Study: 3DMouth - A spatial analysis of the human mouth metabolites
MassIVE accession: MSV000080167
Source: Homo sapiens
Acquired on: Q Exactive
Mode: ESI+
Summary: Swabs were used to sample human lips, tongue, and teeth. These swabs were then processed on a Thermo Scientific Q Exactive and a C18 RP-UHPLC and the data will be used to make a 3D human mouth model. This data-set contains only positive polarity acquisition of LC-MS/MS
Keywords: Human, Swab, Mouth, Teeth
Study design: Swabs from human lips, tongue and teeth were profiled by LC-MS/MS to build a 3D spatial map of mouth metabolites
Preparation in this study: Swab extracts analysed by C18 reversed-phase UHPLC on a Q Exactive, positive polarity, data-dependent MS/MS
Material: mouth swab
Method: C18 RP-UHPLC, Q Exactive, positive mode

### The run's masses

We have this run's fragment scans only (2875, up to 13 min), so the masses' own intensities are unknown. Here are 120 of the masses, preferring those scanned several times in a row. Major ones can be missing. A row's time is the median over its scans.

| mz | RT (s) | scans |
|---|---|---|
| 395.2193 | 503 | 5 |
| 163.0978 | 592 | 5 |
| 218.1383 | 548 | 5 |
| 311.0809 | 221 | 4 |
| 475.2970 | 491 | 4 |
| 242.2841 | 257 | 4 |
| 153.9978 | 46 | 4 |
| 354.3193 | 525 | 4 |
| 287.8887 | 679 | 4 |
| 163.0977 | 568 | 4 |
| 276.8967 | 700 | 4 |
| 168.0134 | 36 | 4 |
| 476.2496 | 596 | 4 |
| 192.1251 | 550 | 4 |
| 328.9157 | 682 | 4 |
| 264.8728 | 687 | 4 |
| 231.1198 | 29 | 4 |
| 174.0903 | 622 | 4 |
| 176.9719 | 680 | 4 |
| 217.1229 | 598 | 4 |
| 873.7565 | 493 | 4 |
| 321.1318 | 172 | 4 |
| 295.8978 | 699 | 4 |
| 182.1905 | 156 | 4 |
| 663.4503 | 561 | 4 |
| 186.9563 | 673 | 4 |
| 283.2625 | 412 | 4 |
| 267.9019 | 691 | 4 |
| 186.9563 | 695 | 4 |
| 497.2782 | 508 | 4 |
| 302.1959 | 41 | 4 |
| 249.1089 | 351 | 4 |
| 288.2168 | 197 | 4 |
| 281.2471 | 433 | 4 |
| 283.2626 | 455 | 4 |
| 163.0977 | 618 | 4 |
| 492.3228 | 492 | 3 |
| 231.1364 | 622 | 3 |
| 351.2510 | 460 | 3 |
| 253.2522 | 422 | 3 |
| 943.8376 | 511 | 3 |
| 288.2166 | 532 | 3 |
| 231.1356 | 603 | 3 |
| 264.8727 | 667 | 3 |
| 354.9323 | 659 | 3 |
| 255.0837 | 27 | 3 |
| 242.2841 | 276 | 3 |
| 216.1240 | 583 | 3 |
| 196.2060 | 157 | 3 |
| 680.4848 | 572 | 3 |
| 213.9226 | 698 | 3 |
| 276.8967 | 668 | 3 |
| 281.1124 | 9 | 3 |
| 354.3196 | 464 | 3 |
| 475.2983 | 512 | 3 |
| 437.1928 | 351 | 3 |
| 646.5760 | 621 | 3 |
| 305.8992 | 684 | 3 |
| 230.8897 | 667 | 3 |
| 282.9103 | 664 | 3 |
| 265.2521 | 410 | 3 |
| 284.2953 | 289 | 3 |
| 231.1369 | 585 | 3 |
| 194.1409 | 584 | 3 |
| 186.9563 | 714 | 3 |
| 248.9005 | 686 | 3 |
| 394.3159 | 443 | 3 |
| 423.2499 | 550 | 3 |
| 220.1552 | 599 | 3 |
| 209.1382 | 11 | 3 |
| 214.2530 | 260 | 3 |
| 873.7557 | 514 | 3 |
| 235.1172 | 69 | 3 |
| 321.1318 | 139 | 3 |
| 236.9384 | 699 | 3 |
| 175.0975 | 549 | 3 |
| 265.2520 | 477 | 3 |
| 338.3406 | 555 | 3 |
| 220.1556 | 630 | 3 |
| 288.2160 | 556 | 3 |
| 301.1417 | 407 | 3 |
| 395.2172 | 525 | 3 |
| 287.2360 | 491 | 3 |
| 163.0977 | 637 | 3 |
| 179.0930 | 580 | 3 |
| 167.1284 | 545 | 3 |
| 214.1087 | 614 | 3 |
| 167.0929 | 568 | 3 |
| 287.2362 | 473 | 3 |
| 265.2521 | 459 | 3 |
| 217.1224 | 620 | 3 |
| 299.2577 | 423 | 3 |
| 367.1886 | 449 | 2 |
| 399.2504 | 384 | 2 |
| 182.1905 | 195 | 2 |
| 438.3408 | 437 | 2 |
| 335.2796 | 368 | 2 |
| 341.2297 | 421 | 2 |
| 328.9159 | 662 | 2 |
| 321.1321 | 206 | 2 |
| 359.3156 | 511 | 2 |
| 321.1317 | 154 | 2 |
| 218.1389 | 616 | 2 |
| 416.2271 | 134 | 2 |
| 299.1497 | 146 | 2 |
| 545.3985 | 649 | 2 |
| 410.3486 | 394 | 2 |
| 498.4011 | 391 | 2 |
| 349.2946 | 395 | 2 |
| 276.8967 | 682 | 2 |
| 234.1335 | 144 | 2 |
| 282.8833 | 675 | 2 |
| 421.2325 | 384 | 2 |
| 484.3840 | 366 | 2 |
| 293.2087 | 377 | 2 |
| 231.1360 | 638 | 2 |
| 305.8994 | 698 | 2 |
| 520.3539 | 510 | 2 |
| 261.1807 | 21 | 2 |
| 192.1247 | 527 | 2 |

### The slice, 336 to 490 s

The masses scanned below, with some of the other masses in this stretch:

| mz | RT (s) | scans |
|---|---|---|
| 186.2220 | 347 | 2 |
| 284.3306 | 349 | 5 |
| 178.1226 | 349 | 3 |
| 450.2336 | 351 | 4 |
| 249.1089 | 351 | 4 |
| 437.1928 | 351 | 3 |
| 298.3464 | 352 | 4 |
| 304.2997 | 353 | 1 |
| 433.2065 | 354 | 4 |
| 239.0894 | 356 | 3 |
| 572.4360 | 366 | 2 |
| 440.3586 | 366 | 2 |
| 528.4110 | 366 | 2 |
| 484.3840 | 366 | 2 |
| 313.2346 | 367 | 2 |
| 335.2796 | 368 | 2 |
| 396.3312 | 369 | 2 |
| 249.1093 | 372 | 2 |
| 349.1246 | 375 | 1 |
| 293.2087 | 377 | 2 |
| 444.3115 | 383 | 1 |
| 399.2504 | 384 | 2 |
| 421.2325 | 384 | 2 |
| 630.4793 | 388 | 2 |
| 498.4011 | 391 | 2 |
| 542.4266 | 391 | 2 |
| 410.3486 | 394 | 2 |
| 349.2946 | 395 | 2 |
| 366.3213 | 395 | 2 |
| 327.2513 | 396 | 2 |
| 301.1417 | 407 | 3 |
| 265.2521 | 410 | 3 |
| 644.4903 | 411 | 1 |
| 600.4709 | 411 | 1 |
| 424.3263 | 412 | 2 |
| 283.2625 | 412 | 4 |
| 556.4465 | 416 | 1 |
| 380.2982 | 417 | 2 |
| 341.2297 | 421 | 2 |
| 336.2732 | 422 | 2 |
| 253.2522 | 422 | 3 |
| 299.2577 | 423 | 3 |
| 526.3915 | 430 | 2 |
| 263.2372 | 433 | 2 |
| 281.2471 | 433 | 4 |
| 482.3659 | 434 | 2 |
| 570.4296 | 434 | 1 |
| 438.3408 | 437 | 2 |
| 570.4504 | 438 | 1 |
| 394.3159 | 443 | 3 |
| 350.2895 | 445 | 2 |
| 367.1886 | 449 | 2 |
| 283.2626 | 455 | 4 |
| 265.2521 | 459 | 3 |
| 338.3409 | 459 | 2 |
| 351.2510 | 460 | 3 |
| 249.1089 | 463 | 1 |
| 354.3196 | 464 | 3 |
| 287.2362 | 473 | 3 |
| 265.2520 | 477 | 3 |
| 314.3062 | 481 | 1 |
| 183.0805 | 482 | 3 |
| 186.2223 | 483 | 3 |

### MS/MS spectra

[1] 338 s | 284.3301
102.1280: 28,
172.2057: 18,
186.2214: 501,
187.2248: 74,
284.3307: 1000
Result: Ion formula probably C19H42N+. Estimated probability 0.77.
Fragment ions: 284.3307 C19H42N+ precursor; 186.2214 C12H28N+ loss of C7H14; 102.1280 C6H16N+

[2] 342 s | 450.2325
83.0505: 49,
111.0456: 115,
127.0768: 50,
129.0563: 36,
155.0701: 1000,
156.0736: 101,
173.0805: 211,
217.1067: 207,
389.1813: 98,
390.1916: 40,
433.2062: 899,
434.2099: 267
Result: Likely 1,4,7,14,17,20-hexaoxacyclohexacosane-8,13,21,26-tetrone, O=C1CCCCC(=O)OCCOCCOC(=O)CCCCC(=O)OCCOCCO1 (C20H32O10, [M+NH4]+). Estimated probability 0.74. Class: Carboxylic acids and derivatives.
Fragment ions: 433.2062 C20H33O10+ loss of NH3; 389.1813 C18H29O9+ loss of C2H7NO; 217.1067 C10H17O5+; 173.0805 C8H13O4+; 155.0701 C8H11O3+; 127.0768 C7H11O2+; 111.0456 C6H7O2+; 83.0505 C5H7O+
Chance of each structure for C20H32O10 [M+NH4]+: 1,4,7,14,17,20-hexaoxacyclohexacosane-8,13,21,26-tetrone, O=C1CCCCC(=O)OCCOCCOC(=O)CCCCC(=O)OCCOCCO1 74%; not listed 26%

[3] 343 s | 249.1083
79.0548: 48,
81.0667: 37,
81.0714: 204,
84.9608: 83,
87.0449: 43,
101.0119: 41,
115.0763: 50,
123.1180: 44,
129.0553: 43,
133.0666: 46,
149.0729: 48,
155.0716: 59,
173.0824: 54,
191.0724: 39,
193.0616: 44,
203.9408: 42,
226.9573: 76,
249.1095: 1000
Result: Ion formula probably C12H18NaO4+. This scan alone may not settle the call. Estimated probability 0.76.
Fragment ions: 249.1095 C12H18NaO4+ precursor; 173.0824 C8H13O4+ loss of C4H5Na; 155.0716 C8H11O3+ loss of C4H7NaO; 133.0666 C9H9O+; 129.0553 C6H9O3+; 123.1180 C9H15+; 115.0763 C6H11O2+; 87.0449 C4H7O2+; 81.0714 C6H9+; 79.0548 C6H7+

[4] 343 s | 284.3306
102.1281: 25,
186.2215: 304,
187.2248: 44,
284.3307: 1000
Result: Ion formula probably C19H42N+. Estimated probability 0.77.
Fragment ions: 284.3307 C19H42N+ precursor; 186.2215 C12H28N+ loss of C7H14; 102.1281 C6H16N+

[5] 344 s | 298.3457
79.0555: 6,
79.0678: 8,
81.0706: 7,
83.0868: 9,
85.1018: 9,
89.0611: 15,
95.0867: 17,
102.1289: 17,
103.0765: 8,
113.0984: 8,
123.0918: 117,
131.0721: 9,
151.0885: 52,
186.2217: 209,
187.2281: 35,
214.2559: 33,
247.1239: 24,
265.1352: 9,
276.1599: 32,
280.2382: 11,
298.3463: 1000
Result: Ion formula probably C20H44N+. This scan alone may not settle the call.

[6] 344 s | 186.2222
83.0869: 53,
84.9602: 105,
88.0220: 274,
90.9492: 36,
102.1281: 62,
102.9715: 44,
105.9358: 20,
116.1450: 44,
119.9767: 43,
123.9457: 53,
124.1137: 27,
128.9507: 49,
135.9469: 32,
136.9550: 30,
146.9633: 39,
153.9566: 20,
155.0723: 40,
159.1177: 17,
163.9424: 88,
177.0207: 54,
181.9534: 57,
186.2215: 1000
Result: Ion formula probably C12H28N+. Possibly formed in the source.

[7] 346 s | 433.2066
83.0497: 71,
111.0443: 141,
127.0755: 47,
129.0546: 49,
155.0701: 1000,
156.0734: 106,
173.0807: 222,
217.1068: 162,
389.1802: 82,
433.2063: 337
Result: [M+H]+ of C20H32O10; best candidate, uncertain: 1,4,7,14,17,20-hexaoxacyclohexacosane-8,13,21,26-tetrone, O=C1CCCCC(=O)OCCOCCOC(=O)CCCCC(=O)OCCOCCO1. Estimated probability 0.67.
Fragment ions: 433.2063 C20H33O10+ precursor; 389.1802 C18H29O9+ loss of C2H4O; 217.1068 C10H17O5+; 173.0807 C8H13O4+; 155.0701 C8H11O3+; 129.0546 C6H9O3+; 127.0755 C7H11O2+; 111.0443 C6H7O2+; 83.0497 C5H7O+
Chance of each structure for C20H32O10 [M+H]+: 1,4,7,14,17,20-hexaoxacyclohexacosane-8,13,21,26-tetrone, O=C1CCCCC(=O)OCCOCCOC(=O)CCCCC(=O)OCCOCCO1 67%; not listed 33%

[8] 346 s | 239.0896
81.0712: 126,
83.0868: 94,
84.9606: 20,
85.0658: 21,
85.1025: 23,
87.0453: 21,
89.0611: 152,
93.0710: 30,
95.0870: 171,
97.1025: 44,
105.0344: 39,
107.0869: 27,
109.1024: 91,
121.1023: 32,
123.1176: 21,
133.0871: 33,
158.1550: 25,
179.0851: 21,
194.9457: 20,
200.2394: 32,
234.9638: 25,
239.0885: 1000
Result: [M+Na]+ of C10H16O5; best candidate, uncertain: Lactone G (AA-DEG), O=C1CCCCC(=O)OCCOCCO1. This ion alone may not settle the call. Estimated probability 0.58.
Fragment ions: 239.0885 C10H16NaO5+ precursor; 133.0871 C6H13O3+; 121.1023 C9H13+; 109.1024 C8H13+; 107.0869 C8H11+; 105.0344 C7H5O+; 97.1025 C7H13+; 95.0870 C7H11+; 93.0710 C7H9+; 89.0611 C4H9O2+; 87.0453 C4H7O2+; 85.1025 C6H13+; 85.0658 C5H9O+; 83.0868 C6H11+; 81.0712 C6H9+

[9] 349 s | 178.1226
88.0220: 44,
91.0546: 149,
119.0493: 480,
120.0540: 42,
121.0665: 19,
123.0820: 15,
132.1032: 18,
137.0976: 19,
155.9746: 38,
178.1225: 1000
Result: Ion formula probably C11H16NO+. This scan alone may not settle the call. Estimated probability 0.88.
Fragment ions: 178.1225 C11H16NO+ precursor; 121.0665 C8H9O+ loss of C3H7N; 119.0493 C8H7O+ loss of C3H9N; 91.0546 C7H7+ loss of C4H9NO

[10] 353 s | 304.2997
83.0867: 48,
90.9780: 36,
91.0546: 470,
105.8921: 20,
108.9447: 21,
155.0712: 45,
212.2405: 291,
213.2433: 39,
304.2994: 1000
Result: [M]+ of C21H38N; probably Benzododecinium, CCCCCCCCCCCC[N+](C)(C)Cc1ccccc1 or a near isomer. Estimated probability 0.89. Class: Benzene and substituted derivatives. This scan alone may not settle the call.
Fragment ions: 304.2994 C21H38N+ precursor; 91.0546 C7H7+; 83.0867 C6H11+

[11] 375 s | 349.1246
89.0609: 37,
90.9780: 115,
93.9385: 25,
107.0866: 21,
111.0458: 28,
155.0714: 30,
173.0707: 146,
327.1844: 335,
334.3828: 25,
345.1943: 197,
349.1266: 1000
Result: Small ions: 111.0458 C6H7O2+, 107.0866 C8H11+, 89.0609 C4H9O2+.

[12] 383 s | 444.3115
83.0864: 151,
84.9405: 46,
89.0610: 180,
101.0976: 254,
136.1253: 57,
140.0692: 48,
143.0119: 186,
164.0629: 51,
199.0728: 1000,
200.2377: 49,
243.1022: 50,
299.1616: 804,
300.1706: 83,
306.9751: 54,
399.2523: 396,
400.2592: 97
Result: Ion C20H47NO7P+, likely [M+NH4]+ of C20H43O7P; structure open. Estimated probability 0.84.
Fragment ions: 399.2523 C18H40O7P+ loss of C2H7N; 299.1616 C12H28O6P+; 200.2377 C13H30N+; 199.0728 C6H16O5P+; 101.0976 C6H13O+; 89.0610 C4H9O2+; 83.0864 C6H11+
Chance of each structure for C20H43O7P [M+NH4]+: CCCCCCOCCOP(=O)(OCCOCCCC)OCCOCCCC (in silico) 10%; not listed 90%

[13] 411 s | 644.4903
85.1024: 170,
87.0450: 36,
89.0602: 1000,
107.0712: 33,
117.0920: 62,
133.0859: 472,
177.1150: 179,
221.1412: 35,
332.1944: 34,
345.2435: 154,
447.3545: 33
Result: Tentatively CCCCCCCCCCCCOCCOCCOCCOCCOCCOCCOCCOCCOCCOCCO or a related isomer (C32H66O11, [M+NH4]+). Estimated probability 0.65. Class: Organooxygen compounds.
Fragment ions: 345.2435 C22H33O3+; 133.0859 C6H13O3+; 117.0920 C6H13O2+; 89.0602 C4H9O2+; 85.1024 C6H13+

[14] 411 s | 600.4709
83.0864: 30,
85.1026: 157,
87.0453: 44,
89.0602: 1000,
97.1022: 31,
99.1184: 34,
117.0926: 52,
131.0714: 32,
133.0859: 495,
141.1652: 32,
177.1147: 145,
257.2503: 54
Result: [M+NH4]+ of C30H62O10; probably Polidocanol, CCCCCCCCCCCCOCCOCCOCCOCCOCCOCCOCCOCCOCCO or a near isomer. This scan alone may not settle the call. Estimated probability 0.83.
Fragment ions: 257.2503 C16H33O2+; 133.0859 C6H13O3+; 117.0926 C6H13O2+; 89.0602 C4H9O2+; 87.0453 C4H7O2+; 85.1026 C6H13+
Chance of each structure for C30H62O10 [M+NH4]+: Polidocanol, CCCCCCCCCCCCOCCOCCOCCOCCOCCOCCOCCOCCOCCO 47%; not listed 53%

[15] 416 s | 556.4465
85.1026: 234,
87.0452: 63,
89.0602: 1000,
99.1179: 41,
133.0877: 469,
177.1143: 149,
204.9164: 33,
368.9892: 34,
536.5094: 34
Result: Tentatively Octaethylene glycol monododecyl ether, CCCCCCCCCCCCOCCOCCOCCOCCOCCOCCOCCOCCO or a related isomer (C28H58O9, [M+NH4]+). Estimated probability 0.56. Class: Organooxygen compounds.
Fragment ions: 177.1143 C8H17O4+; 133.0877 C6H13O3+; 99.1179 C7H15+; 89.0602 C4H9O2+; 87.0452 C4H7O2+; 85.1026 C6H13+

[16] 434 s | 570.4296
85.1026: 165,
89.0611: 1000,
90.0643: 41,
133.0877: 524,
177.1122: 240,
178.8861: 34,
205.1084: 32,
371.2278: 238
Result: Small ions: 89.0611 C4H9O2+, 85.1026 C6H13+. Commonly read as 89.0611 (polyethylene glycol unit), though other structures fit.

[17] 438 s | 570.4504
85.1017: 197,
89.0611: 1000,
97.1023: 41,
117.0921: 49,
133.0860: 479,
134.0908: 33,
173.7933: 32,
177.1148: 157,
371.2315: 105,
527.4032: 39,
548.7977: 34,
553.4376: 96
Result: Small ions: 89.0611 C4H9O2+, 85.1017 C6H13+. Commonly read as 89.0611 (polyethylene glycol unit), though other structures fit.

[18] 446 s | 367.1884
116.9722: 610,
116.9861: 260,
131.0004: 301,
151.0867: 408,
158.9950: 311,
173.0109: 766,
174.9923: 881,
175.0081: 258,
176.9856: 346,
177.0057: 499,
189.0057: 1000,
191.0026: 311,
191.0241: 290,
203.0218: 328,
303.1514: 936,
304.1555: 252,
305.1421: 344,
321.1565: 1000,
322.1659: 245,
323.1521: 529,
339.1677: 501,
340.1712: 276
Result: Mass differences fit CH3NO to 322.1659.

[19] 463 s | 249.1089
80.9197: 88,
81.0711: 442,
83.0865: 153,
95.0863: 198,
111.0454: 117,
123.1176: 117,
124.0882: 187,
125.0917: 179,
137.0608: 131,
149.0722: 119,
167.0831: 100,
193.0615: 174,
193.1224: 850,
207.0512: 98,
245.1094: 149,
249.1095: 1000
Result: Small ions: 123.1176 C9H15+, 95.0863 C7H11+, 83.0865 C6H11+, 81.0711 C6H9+.

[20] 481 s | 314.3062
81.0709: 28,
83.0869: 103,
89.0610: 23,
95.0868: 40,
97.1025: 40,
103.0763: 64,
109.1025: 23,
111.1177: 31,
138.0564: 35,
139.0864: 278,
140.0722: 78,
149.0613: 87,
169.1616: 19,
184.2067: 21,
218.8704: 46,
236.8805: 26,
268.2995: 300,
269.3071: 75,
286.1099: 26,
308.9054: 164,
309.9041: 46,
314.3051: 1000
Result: Ion formula probably C19H40NO2+. This spectrum alone may not be enough to confirm it.

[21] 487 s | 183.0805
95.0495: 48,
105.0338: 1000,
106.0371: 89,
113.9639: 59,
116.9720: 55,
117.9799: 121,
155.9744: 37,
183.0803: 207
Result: Likely Benzophenone, O=C(c1ccccc1)c1ccccc1 (C13H10O, [M+H]+). Estimated probability 0.78. Class: Benzene and substituted derivatives.
Fragment ions: 183.0803 C13H11O+ precursor; 105.0338 C7H5O+ benzoyl; 95.0495 C6H7O+ loss of C7H4
Chance of each structure for C13H10O [M+H]+: Benzophenone, O=C(c1ccccc1)c1ccccc1 78%; not listed 22%

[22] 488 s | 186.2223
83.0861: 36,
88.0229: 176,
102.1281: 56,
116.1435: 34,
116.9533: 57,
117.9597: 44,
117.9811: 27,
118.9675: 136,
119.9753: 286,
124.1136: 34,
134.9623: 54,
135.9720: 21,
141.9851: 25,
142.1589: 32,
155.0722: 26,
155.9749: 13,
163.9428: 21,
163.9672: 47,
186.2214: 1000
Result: Ion formula probably C12H28N+. This scan alone may not settle the call.

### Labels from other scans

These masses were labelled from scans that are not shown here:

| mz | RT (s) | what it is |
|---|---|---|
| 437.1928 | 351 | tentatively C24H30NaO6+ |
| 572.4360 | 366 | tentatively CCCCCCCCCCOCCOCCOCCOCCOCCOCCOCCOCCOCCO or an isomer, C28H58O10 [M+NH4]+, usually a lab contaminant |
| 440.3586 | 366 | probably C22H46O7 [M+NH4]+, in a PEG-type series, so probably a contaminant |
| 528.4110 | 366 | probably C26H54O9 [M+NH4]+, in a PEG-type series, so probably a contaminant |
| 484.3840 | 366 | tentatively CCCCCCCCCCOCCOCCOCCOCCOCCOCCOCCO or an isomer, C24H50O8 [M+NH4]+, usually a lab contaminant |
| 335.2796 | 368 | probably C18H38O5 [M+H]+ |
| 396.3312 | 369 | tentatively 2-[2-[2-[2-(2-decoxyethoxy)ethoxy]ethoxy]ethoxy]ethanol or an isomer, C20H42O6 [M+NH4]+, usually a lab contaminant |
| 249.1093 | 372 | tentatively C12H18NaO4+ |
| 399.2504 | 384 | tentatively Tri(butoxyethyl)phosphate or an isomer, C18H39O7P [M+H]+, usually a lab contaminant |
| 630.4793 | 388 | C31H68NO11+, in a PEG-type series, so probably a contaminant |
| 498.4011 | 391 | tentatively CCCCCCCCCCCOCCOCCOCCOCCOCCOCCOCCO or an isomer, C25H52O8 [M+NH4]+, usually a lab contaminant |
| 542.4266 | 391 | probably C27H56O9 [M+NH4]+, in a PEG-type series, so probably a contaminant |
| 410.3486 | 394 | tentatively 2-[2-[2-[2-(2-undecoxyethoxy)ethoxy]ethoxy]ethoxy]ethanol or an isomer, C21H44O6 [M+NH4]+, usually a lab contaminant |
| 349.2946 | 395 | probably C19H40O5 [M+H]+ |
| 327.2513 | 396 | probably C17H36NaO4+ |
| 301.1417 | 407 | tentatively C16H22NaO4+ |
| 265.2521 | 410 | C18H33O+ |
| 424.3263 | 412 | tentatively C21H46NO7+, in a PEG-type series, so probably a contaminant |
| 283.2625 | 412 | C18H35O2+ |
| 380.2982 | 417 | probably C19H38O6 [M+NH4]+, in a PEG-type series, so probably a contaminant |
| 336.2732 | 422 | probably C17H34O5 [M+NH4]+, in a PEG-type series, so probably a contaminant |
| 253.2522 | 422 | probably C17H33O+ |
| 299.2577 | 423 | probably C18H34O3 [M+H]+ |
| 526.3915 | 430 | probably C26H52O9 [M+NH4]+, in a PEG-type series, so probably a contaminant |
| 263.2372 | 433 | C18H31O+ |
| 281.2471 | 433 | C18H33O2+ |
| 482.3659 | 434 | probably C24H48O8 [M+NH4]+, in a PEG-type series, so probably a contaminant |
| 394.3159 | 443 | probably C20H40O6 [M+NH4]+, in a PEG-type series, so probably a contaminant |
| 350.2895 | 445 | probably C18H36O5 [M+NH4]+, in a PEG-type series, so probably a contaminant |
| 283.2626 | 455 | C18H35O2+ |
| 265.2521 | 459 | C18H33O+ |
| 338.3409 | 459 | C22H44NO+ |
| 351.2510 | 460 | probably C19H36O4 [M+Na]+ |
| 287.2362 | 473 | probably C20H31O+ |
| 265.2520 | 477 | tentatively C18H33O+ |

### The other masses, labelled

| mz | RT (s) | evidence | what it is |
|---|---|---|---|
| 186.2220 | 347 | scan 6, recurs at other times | tentatively C12H28N+ (perhaps background, or a peak's tail) |
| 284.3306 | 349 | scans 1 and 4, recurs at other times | tentatively C19H42N+ (perhaps background, or a peak's tail) |
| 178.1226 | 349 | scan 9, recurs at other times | tentatively C11H16NO+ (perhaps background, or a peak's tail) |
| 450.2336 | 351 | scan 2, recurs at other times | likely 1,4,7,14,17,20-hexaoxacyclohexacosane-8,13,21,26-tetrone, C20H32O10 [M+NH4]+, usually a lab contaminant (perhaps background, or a peak's tail) |
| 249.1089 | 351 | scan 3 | tentatively C12H18NaO4+ |
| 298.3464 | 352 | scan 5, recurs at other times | tentatively C20H44N+ (perhaps background, or a peak's tail) |
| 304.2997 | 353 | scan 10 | likely Benzododecinium or an isomer, C21H38N [M]+, usually a lab contaminant |
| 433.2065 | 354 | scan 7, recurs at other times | tentatively 1,4,7,14,17,20-hexaoxacyclohexacosane-8,13,21,26-tetrone, C20H32O10 [M+H]+, usually a lab contaminant (perhaps background, or a peak's tail) |
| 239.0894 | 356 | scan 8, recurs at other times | tentatively Lactone G (AA-DEG), C10H16O5 [M+Na]+, usually a lab contaminant (perhaps background, or a peak's tail) |
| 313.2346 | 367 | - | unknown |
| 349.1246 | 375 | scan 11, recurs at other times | unknown (perhaps background, or a peak's tail) |
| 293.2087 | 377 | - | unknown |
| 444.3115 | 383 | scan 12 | probably C20H43O7P [M+NH4]+ |
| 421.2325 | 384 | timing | probably [M+Na]+ of the molecule that gives 399.2504 (tentatively Tri(butoxyethyl)phosphate or an isomer), usually a lab contaminant |
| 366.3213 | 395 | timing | probably [M+NH4]+ of the molecule that gives 349.2946 (C19H40O5) |
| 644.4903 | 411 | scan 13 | tentatively CCCCCCCCCCCCOCCOCCOCCOCCOCCOCCOCCOCCOCCOCCO or an isomer, C32H66O11 [M+NH4]+, usually a lab contaminant |
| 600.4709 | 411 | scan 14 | likely Polidocanol or an isomer, C30H62O10 [M+NH4]+, usually a lab contaminant |
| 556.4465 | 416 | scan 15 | tentatively Octaethylene glycol monododecyl ether or an isomer, C28H58O9 [M+NH4]+, usually a lab contaminant |
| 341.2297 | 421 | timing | probably [M+Na]+ of the molecule that gives 336.2732 (C17H34O5), in a PEG-type series, so probably a contaminant |
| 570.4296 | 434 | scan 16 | unknown |
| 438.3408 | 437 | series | likely a PEG-type polymer or detergent, one of a series with steps of C2H4O |
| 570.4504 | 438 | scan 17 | unknown |
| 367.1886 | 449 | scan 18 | unknown |
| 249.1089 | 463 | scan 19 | unknown |
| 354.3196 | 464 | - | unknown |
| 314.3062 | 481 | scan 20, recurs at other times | tentatively C19H40NO2+ (perhaps background, or a peak's tail) |
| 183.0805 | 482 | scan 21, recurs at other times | likely Benzophenone, C13H10O [M+H]+, usually a lab contaminant (perhaps background, or a peak's tail) |
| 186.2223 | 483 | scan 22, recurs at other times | tentatively C12H28N+ (perhaps background, or a peak's tail) |

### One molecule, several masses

- At 384 s, 2 masses probably come from one molecule, tentatively Tri(butoxyethyl)phosphate or an isomer (C18H39O7P), usually a lab contaminant: 399.2504 [M+H]+ and 421.2325 [M+Na]+.
- At 395 s, 2 masses probably come from one molecule, C19H40O5: 349.2946 [M+H]+ and 366.3213 [M+NH4]+.
- At 422 s, 2 masses probably come from one molecule, C17H34O5, in a PEG-type series, so probably a contaminant: 336.2732 [M+NH4]+ and 341.2297 [M+Na]+.